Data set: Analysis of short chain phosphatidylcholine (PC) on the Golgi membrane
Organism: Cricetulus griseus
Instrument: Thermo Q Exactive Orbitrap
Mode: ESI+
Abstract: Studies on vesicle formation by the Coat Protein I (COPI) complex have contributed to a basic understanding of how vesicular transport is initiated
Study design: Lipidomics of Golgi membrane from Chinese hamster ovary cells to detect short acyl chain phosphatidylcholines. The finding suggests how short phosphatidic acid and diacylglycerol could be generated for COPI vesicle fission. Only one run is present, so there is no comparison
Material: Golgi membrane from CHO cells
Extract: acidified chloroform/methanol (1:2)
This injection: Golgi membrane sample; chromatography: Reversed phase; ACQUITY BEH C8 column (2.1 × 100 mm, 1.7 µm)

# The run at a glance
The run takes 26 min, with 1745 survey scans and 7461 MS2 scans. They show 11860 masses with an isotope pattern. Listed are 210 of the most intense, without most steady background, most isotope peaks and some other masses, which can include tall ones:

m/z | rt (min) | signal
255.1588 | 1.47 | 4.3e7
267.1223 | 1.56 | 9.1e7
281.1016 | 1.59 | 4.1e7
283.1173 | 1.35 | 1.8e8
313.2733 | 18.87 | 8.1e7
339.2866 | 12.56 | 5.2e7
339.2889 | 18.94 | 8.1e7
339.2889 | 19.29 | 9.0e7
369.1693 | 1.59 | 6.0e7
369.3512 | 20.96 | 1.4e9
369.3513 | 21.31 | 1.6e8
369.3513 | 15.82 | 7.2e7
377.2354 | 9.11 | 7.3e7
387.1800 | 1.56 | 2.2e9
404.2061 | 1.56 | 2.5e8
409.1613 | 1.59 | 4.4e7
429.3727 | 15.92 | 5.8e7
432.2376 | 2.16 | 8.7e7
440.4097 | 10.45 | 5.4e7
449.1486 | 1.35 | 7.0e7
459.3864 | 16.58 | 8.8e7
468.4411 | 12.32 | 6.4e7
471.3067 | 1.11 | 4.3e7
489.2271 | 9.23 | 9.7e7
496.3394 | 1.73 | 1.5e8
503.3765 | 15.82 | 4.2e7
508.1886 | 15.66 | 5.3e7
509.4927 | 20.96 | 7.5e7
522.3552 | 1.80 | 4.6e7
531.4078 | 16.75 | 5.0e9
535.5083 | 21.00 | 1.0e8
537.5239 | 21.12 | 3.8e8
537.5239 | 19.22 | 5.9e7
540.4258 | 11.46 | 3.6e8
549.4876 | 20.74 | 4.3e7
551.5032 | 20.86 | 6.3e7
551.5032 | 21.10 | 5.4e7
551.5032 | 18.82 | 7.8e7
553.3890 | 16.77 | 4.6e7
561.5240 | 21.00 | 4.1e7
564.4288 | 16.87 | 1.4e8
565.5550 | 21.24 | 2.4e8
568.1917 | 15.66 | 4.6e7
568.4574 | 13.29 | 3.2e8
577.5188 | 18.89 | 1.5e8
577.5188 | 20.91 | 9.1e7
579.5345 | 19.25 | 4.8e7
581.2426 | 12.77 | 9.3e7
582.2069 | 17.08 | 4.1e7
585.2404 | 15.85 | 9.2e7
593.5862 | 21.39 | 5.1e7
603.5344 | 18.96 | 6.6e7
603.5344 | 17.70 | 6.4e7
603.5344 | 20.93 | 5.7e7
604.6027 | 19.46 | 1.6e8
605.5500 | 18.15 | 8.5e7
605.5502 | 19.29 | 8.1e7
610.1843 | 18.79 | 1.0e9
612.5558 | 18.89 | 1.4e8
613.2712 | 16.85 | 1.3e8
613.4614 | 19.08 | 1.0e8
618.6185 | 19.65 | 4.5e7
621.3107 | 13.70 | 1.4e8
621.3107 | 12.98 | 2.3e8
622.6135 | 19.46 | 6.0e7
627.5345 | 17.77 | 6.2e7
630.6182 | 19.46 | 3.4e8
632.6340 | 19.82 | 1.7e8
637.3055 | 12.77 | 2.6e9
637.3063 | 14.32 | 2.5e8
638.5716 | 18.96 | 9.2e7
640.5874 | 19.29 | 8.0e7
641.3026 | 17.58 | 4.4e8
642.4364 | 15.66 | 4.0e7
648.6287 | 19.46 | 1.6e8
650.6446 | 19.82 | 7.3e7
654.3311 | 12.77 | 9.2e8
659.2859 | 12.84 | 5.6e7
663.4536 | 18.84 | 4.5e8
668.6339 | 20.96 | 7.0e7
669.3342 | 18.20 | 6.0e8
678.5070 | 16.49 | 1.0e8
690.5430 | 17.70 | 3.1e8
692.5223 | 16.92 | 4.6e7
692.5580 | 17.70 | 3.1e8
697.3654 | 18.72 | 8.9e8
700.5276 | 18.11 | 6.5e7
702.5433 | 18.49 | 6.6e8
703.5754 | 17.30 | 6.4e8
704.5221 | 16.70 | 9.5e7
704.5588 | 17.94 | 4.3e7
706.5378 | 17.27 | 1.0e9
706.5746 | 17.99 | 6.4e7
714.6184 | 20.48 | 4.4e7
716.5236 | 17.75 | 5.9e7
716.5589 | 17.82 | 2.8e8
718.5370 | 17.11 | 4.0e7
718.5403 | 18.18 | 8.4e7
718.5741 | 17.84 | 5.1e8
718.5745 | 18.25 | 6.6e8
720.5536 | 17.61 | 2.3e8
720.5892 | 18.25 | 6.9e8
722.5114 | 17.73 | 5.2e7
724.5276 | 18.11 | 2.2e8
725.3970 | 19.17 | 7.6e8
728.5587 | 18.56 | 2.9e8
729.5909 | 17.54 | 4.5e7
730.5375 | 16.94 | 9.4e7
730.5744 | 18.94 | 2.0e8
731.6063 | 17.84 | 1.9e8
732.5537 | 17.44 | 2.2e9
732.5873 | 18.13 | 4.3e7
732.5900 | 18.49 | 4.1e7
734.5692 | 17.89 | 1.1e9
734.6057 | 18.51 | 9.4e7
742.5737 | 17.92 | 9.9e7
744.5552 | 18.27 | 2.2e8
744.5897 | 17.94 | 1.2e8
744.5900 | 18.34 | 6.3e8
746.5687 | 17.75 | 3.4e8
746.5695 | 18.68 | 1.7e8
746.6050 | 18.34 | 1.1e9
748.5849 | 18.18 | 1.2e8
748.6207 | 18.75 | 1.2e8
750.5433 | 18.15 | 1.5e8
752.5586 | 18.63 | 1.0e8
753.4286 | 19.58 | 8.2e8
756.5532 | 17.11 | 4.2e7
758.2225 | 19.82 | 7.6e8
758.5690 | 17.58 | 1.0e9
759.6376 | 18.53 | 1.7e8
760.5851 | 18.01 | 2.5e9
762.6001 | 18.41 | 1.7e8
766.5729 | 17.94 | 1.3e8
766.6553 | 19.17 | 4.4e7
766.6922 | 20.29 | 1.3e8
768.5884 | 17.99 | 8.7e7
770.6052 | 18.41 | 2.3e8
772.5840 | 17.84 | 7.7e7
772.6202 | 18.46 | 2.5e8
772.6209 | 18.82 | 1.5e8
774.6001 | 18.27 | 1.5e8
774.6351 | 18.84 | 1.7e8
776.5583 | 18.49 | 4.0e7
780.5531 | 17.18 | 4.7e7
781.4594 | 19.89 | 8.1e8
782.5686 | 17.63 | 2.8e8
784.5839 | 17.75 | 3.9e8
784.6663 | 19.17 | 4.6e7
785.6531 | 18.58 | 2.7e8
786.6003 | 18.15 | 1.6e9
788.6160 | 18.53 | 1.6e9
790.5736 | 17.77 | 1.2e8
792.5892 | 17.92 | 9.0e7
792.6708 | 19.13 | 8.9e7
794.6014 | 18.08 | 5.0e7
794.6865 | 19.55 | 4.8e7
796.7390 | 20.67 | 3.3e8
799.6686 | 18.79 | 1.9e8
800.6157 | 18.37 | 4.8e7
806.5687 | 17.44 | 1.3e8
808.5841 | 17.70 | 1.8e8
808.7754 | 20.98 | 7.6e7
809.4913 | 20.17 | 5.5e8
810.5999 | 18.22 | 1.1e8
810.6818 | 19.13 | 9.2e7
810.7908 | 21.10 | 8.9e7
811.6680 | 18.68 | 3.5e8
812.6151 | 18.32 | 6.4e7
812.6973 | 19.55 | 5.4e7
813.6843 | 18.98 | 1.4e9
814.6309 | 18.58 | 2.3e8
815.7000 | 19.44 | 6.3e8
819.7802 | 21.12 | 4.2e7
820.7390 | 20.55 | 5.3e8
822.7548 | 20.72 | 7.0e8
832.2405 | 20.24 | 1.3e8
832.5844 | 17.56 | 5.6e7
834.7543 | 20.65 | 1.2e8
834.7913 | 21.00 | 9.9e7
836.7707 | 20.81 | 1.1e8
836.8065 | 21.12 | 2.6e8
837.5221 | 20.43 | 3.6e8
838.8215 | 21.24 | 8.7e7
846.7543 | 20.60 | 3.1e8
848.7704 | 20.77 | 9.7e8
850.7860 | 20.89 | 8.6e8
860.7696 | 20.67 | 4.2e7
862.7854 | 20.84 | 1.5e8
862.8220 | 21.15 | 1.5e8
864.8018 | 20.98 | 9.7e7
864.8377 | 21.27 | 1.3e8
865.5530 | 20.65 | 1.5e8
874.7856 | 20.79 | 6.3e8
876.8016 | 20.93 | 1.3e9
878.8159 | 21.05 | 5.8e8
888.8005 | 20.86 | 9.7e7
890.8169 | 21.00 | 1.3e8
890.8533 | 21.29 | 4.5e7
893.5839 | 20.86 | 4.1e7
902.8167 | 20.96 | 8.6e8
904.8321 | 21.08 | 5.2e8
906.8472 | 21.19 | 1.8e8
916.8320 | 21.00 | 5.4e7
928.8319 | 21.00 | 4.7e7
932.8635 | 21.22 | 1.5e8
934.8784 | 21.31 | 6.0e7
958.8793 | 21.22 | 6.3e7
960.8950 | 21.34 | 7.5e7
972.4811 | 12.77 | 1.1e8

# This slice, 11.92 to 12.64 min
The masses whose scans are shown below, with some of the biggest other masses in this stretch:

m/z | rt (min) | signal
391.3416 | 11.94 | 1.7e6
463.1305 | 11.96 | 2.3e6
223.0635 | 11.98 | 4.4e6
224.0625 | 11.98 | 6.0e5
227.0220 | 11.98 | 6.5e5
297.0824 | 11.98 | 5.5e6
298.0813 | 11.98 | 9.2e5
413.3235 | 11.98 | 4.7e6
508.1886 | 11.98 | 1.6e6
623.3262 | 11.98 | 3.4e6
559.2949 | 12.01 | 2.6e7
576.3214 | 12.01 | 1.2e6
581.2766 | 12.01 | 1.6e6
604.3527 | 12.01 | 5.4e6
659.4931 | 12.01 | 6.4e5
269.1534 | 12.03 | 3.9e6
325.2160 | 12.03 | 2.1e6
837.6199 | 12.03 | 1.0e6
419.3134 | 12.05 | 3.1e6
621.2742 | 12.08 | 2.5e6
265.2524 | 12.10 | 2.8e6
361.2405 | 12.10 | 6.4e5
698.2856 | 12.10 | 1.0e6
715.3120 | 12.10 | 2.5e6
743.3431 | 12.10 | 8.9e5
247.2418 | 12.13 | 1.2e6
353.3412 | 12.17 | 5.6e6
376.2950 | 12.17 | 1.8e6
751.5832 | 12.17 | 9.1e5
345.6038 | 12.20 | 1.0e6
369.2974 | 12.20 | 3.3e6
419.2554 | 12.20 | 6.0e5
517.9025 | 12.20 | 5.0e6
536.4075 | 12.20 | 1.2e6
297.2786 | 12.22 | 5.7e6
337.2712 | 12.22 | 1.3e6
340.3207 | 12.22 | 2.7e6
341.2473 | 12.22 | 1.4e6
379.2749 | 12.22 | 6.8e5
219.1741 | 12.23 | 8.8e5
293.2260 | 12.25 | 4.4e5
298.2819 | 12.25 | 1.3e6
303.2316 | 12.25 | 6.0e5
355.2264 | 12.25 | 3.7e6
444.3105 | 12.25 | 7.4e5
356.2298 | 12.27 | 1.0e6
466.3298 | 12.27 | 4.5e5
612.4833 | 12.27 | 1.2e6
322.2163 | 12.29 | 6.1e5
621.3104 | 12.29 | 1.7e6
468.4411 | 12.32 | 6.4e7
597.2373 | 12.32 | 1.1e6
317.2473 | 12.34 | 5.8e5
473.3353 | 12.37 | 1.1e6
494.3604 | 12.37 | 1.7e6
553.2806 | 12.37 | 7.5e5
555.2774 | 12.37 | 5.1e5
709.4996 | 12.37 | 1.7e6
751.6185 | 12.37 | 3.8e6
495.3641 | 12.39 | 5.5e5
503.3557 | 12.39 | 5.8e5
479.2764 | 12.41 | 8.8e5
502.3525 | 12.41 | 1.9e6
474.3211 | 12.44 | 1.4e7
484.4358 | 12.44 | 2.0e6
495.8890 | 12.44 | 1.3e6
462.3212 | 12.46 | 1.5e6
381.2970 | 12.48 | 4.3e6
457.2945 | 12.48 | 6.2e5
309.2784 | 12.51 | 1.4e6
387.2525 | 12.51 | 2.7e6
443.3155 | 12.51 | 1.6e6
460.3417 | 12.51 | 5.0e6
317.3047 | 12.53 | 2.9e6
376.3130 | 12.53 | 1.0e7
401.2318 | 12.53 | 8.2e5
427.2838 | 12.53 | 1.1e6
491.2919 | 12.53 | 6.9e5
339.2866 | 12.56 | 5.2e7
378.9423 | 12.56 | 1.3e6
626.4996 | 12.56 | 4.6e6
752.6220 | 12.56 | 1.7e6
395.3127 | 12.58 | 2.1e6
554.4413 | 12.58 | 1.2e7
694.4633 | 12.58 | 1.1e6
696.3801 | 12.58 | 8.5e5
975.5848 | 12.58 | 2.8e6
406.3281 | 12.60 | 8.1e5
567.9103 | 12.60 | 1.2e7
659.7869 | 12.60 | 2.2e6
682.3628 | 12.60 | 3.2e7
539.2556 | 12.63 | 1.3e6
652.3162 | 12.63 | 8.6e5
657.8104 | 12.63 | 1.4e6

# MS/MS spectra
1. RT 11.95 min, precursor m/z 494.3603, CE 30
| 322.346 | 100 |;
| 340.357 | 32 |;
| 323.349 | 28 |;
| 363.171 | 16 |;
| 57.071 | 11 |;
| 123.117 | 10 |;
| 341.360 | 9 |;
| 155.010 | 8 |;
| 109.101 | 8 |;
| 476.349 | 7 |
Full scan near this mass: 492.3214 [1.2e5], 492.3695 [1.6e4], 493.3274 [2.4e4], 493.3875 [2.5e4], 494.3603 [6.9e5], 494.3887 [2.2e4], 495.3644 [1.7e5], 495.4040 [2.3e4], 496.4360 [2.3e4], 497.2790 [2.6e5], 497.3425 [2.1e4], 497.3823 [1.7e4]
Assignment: Ion formula C25H53NO6P+; adduct and structure open.

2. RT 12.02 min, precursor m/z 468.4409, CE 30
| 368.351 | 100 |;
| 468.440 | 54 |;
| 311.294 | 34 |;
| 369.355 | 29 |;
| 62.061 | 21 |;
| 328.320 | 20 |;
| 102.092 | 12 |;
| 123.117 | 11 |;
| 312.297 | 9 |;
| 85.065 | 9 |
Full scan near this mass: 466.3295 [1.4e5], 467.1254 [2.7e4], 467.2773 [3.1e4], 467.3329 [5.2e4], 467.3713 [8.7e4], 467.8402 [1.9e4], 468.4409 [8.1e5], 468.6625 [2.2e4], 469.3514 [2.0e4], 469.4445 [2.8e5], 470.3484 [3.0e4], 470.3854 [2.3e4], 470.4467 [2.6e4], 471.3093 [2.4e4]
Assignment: Ion formula C29H58NO3+; adduct and structure open.

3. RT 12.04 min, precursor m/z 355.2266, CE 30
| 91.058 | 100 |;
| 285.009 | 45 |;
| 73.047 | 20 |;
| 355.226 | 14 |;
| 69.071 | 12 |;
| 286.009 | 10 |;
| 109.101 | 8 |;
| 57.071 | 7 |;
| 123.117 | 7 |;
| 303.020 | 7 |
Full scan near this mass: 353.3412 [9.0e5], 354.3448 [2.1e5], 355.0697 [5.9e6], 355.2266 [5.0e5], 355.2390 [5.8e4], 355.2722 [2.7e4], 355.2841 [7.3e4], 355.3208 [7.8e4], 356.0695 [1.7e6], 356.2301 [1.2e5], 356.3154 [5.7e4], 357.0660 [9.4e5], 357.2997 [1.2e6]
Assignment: Tentative composition C23H31O3+. May be an in-source fragment. Much of the strong signal is not assigned to this ion. The spectrum may be mixed.

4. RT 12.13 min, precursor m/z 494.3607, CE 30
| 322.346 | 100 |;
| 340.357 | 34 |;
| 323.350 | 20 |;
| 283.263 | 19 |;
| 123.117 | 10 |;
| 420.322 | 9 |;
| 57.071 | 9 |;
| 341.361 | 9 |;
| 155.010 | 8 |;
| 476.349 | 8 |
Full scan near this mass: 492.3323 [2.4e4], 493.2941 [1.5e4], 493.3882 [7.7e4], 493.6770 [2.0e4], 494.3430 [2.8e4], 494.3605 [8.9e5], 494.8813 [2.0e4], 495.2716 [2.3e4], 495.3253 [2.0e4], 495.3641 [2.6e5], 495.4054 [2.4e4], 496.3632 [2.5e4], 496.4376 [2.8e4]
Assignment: Ion formula C25H53NO6P+; adduct and structure open.

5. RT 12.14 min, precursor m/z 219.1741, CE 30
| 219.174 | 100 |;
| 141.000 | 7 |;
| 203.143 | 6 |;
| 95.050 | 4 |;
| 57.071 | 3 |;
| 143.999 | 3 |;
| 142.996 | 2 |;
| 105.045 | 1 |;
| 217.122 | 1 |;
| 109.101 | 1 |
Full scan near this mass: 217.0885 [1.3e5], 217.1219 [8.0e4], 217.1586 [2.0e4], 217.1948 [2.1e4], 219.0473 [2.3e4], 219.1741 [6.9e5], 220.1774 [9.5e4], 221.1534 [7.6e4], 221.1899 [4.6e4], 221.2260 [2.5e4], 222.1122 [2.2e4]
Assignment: Tentative composition C15H23O+.
Assigned peaks:
57.071: C4H9+
95.050: C6H7O+
109.101: C8H13+
203.143: C14H19O+
219.174: C15H23O+ precursor

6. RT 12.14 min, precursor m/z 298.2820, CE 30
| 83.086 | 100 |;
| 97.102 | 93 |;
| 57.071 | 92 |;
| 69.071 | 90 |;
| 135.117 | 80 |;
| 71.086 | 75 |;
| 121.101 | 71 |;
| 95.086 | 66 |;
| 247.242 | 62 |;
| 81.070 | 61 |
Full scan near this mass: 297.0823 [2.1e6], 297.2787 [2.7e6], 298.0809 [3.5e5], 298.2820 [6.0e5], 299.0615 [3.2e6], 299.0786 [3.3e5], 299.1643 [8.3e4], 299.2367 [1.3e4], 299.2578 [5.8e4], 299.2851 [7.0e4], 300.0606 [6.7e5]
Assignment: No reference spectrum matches. No confident formula. Fragments with one fitting formula: 97.102 C7H13+, 95.086 C7H11+, 83.086 C6H11+, 81.070 C6H9+, 71.086 C5H11+, 69.071 C5H9+. The spectrum may be mixed.

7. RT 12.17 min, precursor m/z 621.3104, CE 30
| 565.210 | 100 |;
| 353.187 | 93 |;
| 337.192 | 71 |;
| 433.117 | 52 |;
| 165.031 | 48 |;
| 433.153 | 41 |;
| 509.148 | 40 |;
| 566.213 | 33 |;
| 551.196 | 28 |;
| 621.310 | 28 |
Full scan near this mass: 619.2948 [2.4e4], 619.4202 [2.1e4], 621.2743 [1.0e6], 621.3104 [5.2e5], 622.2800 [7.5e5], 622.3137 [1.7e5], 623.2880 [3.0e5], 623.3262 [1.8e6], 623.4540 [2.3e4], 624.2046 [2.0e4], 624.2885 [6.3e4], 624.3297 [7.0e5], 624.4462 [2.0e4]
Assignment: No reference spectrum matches. No confident formula. The spectrum may be mixed.

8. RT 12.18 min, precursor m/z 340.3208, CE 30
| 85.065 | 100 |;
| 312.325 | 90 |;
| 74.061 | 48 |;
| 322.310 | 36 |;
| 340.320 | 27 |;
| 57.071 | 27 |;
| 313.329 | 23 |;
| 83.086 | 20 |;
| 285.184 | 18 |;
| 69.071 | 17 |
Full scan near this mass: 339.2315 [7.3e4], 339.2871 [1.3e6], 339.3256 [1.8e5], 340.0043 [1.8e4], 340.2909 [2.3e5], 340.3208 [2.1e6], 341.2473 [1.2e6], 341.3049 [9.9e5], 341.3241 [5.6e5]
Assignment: Ion formula C21H42NO2+; adduct and structure open.
Assigned peaks:
57.071: C4H9+
69.071: C5H9+
74.061: C3H8NO+
83.086: C6H11+
85.065: C5H9O+
340.320: C21H42NO2+ precursor

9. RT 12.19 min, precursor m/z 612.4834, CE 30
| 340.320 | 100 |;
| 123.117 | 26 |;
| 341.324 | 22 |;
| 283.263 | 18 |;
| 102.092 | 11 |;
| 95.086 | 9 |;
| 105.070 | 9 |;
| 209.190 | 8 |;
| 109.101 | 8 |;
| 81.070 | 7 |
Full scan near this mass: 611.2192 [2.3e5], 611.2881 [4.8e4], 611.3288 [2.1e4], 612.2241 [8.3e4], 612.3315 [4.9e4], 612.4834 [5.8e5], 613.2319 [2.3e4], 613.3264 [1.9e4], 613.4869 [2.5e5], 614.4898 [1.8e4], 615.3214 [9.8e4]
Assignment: Tentative composition C35H66NO7+.

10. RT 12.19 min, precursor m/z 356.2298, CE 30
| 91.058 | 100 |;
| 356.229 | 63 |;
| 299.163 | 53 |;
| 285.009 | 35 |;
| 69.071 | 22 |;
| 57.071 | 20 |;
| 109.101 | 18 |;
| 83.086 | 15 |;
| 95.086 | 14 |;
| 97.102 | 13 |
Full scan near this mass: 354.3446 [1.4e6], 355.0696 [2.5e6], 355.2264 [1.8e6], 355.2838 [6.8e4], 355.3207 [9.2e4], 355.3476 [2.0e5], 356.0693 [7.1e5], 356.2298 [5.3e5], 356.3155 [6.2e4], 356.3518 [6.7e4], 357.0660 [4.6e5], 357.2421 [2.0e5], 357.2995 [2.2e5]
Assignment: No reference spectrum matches. No confident formula. Fragments with one fitting formula: 109.101 C8H13+, 97.102 C7H13+, 95.086 C7H11+, 83.086 C6H11+, 69.071 C5H9+. The spectrum may be mixed.

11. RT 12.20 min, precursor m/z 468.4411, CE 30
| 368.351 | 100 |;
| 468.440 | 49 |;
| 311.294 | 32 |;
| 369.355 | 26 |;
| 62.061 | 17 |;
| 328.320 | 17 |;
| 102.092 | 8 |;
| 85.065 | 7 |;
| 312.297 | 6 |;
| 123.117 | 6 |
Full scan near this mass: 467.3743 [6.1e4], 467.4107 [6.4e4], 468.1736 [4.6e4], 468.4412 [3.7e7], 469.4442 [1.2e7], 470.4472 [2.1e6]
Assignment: Ion formula C29H58NO3+; adduct and structure open.

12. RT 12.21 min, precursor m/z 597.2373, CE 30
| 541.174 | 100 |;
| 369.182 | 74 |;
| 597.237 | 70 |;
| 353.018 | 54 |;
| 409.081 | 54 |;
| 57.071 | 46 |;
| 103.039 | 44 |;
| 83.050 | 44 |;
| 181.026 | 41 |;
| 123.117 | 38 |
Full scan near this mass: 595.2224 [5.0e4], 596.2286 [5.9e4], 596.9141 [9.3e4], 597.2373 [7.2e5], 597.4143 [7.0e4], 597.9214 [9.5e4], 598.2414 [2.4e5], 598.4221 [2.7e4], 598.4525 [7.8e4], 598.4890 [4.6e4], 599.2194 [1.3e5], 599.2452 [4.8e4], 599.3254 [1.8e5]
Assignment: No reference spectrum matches. No confident formula. Fragments with one fitting formula: 103.039 C4H7O3+, 83.050 C5H7O+.

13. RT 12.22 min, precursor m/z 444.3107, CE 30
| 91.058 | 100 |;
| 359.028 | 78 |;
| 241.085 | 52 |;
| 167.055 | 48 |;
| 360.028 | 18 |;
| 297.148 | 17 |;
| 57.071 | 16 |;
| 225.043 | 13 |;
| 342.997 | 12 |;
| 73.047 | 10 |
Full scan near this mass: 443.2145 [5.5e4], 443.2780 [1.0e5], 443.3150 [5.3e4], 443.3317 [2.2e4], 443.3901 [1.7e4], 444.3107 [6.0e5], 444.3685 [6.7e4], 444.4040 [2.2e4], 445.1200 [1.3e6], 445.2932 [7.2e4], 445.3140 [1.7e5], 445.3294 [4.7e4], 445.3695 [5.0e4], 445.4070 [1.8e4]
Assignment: Reads as siloxane background ion.

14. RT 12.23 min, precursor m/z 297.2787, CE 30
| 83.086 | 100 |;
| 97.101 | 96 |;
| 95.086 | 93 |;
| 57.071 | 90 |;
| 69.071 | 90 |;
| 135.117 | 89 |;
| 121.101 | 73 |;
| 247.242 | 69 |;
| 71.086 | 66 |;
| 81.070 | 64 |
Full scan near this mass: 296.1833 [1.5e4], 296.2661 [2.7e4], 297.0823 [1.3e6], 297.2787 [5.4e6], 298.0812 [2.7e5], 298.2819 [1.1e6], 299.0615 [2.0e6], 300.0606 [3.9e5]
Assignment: A weak lead: FA 18:1 methyl ester, C19H36O2, [M+H]+.
Assigned peaks:
57.071: C4H9+
69.071: C5H9+
71.086: C5H11+
81.070: C6H9+
83.086: C6H11+
95.086: C7H11+
97.101: C7H13+
121.101: C9H13+
135.117: C10H15+
247.242: C18H31+

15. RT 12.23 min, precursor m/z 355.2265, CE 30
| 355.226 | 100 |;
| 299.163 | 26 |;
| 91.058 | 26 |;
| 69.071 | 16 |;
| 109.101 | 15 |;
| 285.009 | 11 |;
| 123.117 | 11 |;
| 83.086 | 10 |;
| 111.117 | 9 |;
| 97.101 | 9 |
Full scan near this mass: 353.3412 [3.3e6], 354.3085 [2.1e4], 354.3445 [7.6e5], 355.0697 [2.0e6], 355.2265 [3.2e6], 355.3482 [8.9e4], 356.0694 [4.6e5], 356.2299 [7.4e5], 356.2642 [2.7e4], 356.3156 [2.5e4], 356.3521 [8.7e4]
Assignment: Tentative composition C23H31O3+.
Assigned peaks:
69.071: C5H9+
83.086: C6H11+
97.101: C7H13+
109.101: C8H13+
111.117: C8H15+
355.226: C23H31O3+ precursor

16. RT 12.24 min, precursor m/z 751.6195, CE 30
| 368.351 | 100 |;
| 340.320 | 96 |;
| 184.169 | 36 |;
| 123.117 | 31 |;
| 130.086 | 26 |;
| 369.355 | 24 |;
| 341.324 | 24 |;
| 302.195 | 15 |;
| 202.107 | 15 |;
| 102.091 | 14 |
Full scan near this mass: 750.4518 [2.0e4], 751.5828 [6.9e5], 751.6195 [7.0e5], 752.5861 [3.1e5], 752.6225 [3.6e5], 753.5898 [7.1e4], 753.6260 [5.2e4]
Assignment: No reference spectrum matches. No confident formula. Fragments with one fitting formula: 130.086 C6H12NO2+, 102.091 C5H12NO+.

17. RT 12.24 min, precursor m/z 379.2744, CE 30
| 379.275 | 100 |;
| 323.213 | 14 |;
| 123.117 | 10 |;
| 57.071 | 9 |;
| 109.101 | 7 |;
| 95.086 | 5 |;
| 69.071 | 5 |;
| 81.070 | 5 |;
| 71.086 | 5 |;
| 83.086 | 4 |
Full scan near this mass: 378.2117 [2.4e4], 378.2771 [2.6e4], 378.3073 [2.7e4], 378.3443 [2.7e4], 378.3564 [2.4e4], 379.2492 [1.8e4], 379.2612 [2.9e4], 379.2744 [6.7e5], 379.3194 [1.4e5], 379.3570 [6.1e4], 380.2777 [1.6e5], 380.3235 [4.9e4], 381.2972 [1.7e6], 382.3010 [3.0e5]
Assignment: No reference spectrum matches. No confident formula. Losses from the precursor: C4H8 to 323.213. Fragments with one fitting formula: 109.101 C8H13+, 95.086 C7H11+, 83.086 C6H11+, 81.070 C6H9+, 71.086 C5H11+, 69.071 C5H9+.

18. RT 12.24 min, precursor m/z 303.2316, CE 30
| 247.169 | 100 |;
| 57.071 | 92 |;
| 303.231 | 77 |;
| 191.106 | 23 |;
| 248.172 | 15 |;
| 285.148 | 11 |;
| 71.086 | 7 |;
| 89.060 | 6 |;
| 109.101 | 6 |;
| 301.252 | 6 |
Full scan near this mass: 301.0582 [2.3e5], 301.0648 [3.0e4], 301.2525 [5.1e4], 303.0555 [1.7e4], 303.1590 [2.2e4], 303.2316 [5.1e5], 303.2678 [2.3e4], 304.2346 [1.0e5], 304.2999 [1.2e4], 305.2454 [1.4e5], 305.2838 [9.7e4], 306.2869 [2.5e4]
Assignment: Ion formula C20H31O2+; adduct and structure open.

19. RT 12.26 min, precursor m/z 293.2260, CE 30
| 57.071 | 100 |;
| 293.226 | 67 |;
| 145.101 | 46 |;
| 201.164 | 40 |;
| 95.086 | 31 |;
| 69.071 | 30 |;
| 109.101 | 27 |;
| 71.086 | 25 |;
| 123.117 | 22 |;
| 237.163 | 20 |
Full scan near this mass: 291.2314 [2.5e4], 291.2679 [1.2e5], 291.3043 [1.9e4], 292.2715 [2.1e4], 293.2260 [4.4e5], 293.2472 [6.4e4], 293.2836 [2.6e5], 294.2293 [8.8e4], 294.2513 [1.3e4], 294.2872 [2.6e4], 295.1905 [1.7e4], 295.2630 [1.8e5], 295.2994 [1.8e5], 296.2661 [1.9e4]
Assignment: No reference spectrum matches. No confident formula. Losses from the precursor: C4H8 to 237.163. Fragments with one fitting formula: 145.101 C11H13+, 109.101 C8H13+, 95.086 C7H11+, 71.086 C5H11+, 69.071 C5H9+.

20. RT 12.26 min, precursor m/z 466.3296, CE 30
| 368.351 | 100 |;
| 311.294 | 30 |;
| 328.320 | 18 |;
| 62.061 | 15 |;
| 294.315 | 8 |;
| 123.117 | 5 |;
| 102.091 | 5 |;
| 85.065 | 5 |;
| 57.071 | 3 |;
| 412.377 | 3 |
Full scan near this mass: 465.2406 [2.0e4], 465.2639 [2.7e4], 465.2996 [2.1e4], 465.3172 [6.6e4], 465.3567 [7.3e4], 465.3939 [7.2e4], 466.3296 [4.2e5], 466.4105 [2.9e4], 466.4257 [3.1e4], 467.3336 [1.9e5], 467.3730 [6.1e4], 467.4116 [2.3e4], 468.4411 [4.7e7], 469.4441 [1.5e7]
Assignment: Tentative composition C23H49NO6P+.

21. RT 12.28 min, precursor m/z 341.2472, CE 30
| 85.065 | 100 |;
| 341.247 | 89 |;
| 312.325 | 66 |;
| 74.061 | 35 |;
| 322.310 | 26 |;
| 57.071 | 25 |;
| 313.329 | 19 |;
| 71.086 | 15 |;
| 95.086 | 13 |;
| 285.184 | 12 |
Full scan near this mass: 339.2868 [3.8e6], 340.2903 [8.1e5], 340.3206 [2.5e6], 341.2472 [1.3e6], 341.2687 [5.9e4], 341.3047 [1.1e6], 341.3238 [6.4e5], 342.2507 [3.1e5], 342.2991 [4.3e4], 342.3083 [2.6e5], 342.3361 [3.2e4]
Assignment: C23H33O2+; most likely C23H32O2 as [M+H]+. No structure assigned. The spectrum may be mixed.
Assigned peaks:
57.071: C4H9+
71.086: C5H11+
85.065: C5H9O+
95.086: C7H11+
341.247: C23H33O2+ precursor

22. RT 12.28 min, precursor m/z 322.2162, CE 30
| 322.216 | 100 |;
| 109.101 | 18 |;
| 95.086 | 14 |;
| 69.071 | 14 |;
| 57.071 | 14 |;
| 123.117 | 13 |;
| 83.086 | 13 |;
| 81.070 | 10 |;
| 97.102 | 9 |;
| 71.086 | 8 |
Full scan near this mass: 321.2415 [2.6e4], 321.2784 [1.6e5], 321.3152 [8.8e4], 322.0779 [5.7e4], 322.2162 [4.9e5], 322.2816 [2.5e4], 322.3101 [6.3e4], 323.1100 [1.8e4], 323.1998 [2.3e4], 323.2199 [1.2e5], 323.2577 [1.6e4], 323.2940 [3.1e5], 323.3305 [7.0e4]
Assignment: Tentative composition C22H28NO+.
Assigned peaks:
57.071: C4H9+
69.071: C5H9+
71.086: C5H11+
81.070: C6H9+
83.086: C6H11+
95.086: C7H11+
97.102: C7H13+
109.101: C8H13+
322.216: C22H28NO+ precursor

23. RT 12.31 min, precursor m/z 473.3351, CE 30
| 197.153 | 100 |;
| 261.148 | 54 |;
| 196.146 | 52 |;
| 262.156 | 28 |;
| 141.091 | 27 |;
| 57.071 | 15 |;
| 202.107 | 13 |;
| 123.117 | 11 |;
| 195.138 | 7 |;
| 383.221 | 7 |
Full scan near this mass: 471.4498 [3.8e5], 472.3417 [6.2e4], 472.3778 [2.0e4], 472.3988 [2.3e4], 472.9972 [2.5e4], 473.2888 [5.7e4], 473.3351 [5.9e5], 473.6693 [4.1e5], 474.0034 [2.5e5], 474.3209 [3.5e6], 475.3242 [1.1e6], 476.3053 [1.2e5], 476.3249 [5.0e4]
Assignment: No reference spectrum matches. No confident formula. The spectrum may be mixed.

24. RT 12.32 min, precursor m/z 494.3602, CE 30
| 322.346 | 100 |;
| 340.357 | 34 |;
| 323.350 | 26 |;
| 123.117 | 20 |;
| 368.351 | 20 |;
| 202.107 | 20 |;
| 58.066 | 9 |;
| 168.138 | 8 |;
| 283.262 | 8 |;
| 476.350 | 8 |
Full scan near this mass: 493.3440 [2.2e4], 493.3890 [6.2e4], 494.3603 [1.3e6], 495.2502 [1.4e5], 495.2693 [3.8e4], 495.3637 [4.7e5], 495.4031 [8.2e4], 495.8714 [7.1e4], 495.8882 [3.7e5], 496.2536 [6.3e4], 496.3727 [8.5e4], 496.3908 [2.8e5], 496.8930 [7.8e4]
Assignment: Probably LPE O-20:1, C25H52NO6P, as [M+H]+.
Assigned peaks:
58.066: C3H8N+
168.138: C10H18NO+
322.346: C22H44N+
340.357: C22H46NO+
476.350: C25H51NO5P+

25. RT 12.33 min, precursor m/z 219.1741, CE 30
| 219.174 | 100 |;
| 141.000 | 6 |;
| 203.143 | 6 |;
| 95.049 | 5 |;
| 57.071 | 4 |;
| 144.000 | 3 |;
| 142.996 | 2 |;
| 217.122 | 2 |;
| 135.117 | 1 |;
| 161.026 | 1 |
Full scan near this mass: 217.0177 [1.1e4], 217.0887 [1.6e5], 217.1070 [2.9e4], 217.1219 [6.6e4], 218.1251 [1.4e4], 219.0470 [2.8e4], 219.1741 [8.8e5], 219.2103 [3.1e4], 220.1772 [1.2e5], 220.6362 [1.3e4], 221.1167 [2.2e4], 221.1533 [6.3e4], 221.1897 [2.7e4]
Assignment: Tentative composition C15H23O+.
Assigned peaks:
57.071: C4H9+
95.049: C6H7O+
135.117: C10H15+
203.143: C14H19O+
219.174: C15H23O+ precursor

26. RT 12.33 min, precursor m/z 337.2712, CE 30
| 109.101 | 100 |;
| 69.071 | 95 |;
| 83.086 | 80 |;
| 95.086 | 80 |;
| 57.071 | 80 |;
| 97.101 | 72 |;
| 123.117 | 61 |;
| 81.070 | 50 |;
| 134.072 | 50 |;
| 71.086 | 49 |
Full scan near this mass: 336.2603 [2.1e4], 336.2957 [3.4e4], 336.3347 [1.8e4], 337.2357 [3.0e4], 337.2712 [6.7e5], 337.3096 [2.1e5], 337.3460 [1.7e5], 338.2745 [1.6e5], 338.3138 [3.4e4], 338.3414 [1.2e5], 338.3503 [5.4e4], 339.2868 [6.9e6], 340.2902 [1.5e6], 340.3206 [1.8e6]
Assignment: Tentative composition C21H37O3+.
Assigned peaks:
57.071: C4H9+
69.071: C5H9+
71.086: C5H11+
81.070: C6H9+
83.086: C6H11+
95.086: C7H11+
97.101: C7H13+
109.101: C8H13+
134.072: C9H10O+•

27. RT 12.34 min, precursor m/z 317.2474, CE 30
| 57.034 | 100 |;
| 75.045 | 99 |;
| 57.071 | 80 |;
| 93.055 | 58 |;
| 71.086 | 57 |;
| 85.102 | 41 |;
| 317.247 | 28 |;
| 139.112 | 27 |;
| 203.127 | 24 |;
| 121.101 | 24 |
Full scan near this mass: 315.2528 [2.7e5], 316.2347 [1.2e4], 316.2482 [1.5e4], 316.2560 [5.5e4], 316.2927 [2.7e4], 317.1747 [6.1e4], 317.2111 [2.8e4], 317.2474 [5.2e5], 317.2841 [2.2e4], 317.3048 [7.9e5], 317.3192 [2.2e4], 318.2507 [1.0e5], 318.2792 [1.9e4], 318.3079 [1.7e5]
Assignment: C21H33O2+; most likely C21H32O2 as [M+H]+. No structure assigned. The spectrum may be mixed.
Assigned peaks:
57.034: C3H5O+
57.071: C4H9+
71.086: C5H11+
75.045: C3H7O2+
85.102: C6H13+
121.101: C9H13+
139.112: C9H15O+
317.247: C21H33O2+ precursor

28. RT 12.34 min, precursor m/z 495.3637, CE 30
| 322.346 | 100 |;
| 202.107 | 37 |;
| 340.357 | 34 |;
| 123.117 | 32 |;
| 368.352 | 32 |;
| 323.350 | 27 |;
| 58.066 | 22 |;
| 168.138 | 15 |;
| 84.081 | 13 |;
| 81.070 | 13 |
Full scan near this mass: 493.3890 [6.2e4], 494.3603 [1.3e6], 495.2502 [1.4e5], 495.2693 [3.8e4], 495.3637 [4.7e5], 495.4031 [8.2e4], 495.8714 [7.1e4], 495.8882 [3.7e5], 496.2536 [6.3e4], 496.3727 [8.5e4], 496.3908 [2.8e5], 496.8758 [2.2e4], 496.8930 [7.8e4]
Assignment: Ion formula C25H53NO6P+; adduct and structure open. What was isolated is the M+1 isotope of that ion. The spectrum may be mixed.

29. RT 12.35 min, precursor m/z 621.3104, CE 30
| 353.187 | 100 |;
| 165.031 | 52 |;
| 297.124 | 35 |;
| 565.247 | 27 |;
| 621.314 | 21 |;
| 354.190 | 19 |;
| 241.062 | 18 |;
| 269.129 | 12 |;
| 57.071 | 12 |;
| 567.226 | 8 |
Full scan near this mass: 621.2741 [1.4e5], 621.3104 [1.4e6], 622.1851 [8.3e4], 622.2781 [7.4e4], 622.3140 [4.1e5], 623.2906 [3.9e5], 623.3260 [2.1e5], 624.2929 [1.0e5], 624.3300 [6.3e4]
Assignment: Tentative composition C33H51O7P2+.

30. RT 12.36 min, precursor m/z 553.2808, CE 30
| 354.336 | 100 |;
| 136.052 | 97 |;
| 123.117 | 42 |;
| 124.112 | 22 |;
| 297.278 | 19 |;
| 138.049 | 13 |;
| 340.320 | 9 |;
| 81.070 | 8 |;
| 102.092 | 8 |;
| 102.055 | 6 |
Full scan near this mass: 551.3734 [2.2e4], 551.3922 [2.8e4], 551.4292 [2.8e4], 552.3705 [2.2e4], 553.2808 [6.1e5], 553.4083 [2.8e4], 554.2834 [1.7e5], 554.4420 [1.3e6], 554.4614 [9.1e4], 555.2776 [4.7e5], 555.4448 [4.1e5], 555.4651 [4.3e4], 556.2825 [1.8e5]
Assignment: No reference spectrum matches. No confident formula. Fragments with one fitting formula: 124.112 C8H14N+, 102.092 C5H12NO+, 102.055 C4H8NO2+, 81.070 C6H9+.

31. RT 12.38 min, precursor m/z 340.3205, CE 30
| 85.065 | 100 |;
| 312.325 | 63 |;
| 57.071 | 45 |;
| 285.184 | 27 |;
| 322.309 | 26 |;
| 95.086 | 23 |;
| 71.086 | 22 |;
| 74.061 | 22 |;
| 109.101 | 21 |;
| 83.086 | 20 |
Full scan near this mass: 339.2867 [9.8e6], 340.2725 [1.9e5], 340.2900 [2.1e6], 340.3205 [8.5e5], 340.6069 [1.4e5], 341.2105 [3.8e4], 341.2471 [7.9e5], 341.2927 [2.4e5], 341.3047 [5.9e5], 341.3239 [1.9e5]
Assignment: Ion formula C21H42NO2+; adduct and structure open.
Assigned peaks:
57.071: C4H9+
71.086: C5H11+
74.061: C3H8NO+
83.086: C6H11+
85.065: C5H9O+
95.086: C7H11+
109.101: C8H13+

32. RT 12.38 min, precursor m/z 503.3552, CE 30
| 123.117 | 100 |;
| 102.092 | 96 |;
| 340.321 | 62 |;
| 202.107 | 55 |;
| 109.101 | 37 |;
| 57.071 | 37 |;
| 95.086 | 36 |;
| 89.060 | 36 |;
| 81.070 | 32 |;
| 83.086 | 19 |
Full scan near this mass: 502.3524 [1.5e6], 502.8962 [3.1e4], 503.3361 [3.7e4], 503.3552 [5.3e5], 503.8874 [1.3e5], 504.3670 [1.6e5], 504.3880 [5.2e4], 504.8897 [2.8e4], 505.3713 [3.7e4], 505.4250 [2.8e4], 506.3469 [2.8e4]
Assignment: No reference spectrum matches. No confident formula. Fragments with one fitting formula: 109.101 C8H13+, 102.092 C5H12NO+, 95.086 C7H11+, 89.060 C4H9O2+, 83.086 C6H11+, 81.070 C6H9+.

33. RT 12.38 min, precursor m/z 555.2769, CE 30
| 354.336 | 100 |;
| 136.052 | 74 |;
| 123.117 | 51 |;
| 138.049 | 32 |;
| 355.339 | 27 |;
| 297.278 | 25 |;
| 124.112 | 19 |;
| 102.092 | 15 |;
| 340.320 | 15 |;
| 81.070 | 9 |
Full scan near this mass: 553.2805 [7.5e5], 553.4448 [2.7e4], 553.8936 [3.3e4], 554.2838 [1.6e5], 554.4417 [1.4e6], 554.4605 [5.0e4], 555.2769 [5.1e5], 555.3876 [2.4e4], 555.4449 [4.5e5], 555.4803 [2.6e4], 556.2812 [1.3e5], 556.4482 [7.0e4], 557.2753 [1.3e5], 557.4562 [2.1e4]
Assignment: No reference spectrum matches. Tentative formulas, best first: C26H44N4O5PS+, score 0.24. Fragments with one fitting formula: 124.112 C8H14N+, 102.092 C5H12NO+, 81.070 C6H9+.

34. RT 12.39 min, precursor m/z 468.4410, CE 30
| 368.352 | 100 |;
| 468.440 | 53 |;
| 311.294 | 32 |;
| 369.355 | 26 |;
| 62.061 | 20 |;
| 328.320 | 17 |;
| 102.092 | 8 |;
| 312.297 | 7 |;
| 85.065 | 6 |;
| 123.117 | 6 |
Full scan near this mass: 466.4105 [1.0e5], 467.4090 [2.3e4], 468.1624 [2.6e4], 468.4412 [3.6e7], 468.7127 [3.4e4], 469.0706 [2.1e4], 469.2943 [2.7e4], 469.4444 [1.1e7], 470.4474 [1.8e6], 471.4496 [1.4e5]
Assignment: Ion formula C29H58NO3+; adduct and structure open.

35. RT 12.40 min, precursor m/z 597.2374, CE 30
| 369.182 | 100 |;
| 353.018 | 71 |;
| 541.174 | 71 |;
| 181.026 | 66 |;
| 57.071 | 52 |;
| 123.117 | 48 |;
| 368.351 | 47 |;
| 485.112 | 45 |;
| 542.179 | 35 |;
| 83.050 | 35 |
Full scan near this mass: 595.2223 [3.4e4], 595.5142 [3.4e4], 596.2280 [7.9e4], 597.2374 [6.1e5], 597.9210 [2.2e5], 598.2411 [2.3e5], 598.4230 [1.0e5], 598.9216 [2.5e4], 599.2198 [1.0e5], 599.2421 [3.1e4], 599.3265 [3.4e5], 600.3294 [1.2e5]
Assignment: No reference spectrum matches. No confident formula. Fragments with one fitting formula: 83.050 C5H7O+.

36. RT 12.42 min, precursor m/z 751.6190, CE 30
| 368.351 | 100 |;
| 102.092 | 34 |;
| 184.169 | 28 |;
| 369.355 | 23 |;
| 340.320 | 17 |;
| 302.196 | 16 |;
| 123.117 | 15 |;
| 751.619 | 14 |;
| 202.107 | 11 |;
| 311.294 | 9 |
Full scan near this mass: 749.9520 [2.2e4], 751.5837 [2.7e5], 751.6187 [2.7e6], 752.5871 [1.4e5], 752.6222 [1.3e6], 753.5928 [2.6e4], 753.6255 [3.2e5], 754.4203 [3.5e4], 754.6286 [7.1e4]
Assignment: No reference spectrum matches. No confident formula. Fragments with one fitting formula: 102.092 C5H12NO+.

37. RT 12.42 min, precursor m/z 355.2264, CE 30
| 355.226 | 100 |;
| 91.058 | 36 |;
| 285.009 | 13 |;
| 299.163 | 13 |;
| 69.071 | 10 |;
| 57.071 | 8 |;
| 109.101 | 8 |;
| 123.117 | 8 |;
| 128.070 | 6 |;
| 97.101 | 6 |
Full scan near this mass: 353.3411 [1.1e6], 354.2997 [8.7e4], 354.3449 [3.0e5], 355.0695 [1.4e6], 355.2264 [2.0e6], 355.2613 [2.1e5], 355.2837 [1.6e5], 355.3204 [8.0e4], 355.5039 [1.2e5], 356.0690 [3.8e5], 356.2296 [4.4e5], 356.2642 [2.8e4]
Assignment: Tentative composition C23H31O3+. The spectrum may be mixed.

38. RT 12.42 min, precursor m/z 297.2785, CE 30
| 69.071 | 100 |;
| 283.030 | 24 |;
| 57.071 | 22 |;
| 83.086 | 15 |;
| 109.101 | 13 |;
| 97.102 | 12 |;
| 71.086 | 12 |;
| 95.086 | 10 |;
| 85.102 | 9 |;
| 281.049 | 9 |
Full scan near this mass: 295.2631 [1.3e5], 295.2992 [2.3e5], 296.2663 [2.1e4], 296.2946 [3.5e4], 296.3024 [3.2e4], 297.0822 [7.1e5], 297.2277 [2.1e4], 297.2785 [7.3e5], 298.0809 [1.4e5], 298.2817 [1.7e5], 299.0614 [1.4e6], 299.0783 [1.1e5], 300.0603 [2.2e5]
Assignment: C19H37O2+; most likely C19H36O2 as [M+H]+. No structure assigned. The spectrum may be mixed.
Assigned peaks:
57.071: C4H9+
69.071: C5H9+
71.086: C5H11+
83.086: C6H11+
85.102: C6H13+
95.086: C7H11+
97.102: C7H13+
109.101: C8H13+

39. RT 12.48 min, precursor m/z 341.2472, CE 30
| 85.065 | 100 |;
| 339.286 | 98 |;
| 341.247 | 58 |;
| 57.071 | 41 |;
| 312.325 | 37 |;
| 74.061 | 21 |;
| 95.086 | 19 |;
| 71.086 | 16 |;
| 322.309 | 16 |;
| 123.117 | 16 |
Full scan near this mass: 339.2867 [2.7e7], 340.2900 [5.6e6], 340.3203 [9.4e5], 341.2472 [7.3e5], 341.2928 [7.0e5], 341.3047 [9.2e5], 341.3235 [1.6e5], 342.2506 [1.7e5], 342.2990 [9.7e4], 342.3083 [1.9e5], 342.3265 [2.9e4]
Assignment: C23H33O2+; most likely C23H32O2 as [M+H]+. No structure assigned. The spectrum may be mixed.
Assigned peaks:
57.071: C4H9+
71.086: C5H11+
85.065: C5H9O+
95.086: C7H11+
341.247: C23H33O2+ precursor

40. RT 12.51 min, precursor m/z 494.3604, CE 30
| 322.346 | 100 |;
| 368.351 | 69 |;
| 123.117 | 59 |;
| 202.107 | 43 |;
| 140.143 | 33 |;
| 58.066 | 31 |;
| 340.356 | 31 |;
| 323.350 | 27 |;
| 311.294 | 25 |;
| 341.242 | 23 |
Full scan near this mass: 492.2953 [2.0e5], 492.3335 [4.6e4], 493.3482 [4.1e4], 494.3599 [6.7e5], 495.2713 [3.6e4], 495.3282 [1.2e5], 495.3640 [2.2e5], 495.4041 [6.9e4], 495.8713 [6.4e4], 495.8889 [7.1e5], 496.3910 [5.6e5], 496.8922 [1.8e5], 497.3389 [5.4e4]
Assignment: Ion formula C25H53NO6P+; adduct and structure open.

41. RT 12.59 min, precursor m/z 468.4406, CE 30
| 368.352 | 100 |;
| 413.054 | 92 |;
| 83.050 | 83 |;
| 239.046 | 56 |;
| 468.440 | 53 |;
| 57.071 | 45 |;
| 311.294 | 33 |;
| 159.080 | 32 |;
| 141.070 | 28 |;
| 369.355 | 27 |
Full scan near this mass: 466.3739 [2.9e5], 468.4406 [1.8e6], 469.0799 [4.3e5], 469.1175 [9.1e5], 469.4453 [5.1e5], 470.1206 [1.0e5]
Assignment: Tentative composition C29H58NO3+.

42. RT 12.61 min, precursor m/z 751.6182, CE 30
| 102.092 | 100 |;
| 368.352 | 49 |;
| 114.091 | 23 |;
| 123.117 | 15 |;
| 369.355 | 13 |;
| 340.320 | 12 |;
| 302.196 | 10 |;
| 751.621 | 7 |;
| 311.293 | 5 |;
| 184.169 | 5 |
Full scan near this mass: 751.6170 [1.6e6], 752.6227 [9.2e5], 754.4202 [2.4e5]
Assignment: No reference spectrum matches. No confident formula. Fragments with one fitting formula: 114.091 C6H12NO+, 102.092 C5H12NO+.

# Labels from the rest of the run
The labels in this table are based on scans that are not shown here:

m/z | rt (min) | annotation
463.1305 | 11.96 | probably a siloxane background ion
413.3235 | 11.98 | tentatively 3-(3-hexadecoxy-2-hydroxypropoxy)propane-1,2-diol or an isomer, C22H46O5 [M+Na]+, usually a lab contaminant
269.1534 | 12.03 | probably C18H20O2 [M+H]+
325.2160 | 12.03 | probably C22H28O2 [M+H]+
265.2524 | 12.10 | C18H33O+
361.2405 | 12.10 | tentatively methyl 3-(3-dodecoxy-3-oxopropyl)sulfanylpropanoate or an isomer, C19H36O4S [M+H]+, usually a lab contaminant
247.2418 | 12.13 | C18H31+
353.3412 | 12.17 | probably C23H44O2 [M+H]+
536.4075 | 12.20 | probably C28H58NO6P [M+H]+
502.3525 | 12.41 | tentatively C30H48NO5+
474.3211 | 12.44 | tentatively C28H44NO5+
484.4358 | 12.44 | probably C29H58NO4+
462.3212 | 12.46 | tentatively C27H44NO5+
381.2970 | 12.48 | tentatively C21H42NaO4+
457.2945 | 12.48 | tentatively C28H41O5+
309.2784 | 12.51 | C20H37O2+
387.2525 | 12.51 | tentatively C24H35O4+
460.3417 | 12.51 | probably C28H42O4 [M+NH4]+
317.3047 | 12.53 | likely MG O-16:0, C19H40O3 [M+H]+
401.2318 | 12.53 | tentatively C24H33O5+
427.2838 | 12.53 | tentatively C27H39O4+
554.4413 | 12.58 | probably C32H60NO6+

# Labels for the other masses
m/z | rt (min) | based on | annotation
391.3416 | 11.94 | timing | probably [M+H]+ of the molecule that gives 413.3235 (C22H46O5), usually a lab contaminant
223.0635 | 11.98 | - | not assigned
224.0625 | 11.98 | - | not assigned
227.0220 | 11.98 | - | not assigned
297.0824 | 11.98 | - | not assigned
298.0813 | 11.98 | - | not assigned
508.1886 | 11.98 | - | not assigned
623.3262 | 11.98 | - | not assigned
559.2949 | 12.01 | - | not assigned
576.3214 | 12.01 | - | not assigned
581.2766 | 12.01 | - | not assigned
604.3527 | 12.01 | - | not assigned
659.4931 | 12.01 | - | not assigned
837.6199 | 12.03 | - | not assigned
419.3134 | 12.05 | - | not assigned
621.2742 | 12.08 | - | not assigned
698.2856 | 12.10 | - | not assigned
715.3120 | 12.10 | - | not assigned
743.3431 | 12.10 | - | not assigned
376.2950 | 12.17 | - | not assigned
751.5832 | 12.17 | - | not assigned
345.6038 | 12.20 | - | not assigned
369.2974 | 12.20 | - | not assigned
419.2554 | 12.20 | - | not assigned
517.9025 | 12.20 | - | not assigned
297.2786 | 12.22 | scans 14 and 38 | tentatively FA 18:1 methyl ester, C19H36O2 [M+H]+
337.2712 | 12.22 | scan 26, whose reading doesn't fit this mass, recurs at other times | not assigned (perhaps background, or a peak's tail)
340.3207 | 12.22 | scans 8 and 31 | C21H42NO2+
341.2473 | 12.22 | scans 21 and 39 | probably C23H32O2 [M+H]+ (the spectrum may be mixed)
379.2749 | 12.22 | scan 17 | not assigned
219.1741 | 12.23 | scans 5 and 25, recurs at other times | tentatively C15H23O+ (perhaps background, or a peak's tail)
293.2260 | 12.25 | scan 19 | not assigned
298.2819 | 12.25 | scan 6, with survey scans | probably an isotope peak of 297.2786
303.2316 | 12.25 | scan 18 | probably C20H31O2+
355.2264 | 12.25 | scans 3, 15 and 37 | tentatively C23H31O3+ (the spectrum may be mixed)
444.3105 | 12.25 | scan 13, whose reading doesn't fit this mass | not assigned
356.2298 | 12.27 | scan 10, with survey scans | probably an isotope peak of 355.2264
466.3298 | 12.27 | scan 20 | tentatively C23H49NO6P+
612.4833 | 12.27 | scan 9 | tentatively C35H66NO7+
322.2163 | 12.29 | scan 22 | tentatively C22H28NO+
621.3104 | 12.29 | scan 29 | tentatively C33H51O7P2+
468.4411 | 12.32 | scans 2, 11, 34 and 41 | probably C29H58NO3+
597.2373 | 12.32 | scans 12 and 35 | not assigned
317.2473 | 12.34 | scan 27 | probably C21H32O2 [M+H]+ (the spectrum may be mixed)
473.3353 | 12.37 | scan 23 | not assigned
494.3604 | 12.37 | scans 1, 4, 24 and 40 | likely LPE O-20:1, C25H52NO6P [M+H]+
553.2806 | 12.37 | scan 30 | not assigned
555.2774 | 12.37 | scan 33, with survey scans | probably an isotope peak of 553.2806
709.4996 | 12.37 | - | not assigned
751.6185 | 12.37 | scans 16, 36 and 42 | not assigned
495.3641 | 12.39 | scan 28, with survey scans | probably an isotope peak of 494.3604
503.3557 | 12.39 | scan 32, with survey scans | probably an isotope peak of 502.3525
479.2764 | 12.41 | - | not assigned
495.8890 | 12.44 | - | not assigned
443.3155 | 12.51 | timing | probably [M+H]+ of the molecule that gives 460.3417 (C28H42O4)
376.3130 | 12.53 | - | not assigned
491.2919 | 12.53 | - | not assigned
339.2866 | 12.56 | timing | probably [M+Na]+ of the molecule that gives 317.3047 (likely MG O-16:0)
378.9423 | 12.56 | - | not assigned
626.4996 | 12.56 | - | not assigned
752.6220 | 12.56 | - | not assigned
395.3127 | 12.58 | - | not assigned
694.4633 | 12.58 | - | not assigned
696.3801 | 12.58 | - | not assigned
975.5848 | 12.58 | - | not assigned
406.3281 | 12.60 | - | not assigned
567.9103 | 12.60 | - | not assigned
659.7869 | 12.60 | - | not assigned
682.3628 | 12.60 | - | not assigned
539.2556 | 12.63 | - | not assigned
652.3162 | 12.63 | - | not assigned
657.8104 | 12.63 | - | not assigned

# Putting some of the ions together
- At 11.98 min, 2 masses probably come from one molecule, tentatively 3-(3-hexadecoxy-2-hydroxypropoxy)propane-1,2-diol or an isomer (C22H46O5), usually a lab contaminant: 413.3235 [M+Na]+ and 391.3416 [M+H]+.
- At 12.51 min, 2 masses probably come from one molecule, C28H42O4: 460.3417 [M+NH4]+ and 443.3155 [M+H]+.
- At 12.53 min, 2 masses probably come from one molecule, likely MG O-16:0 (C19H40O3): 317.3047 [M+H]+ and 339.2866 [M+Na]+.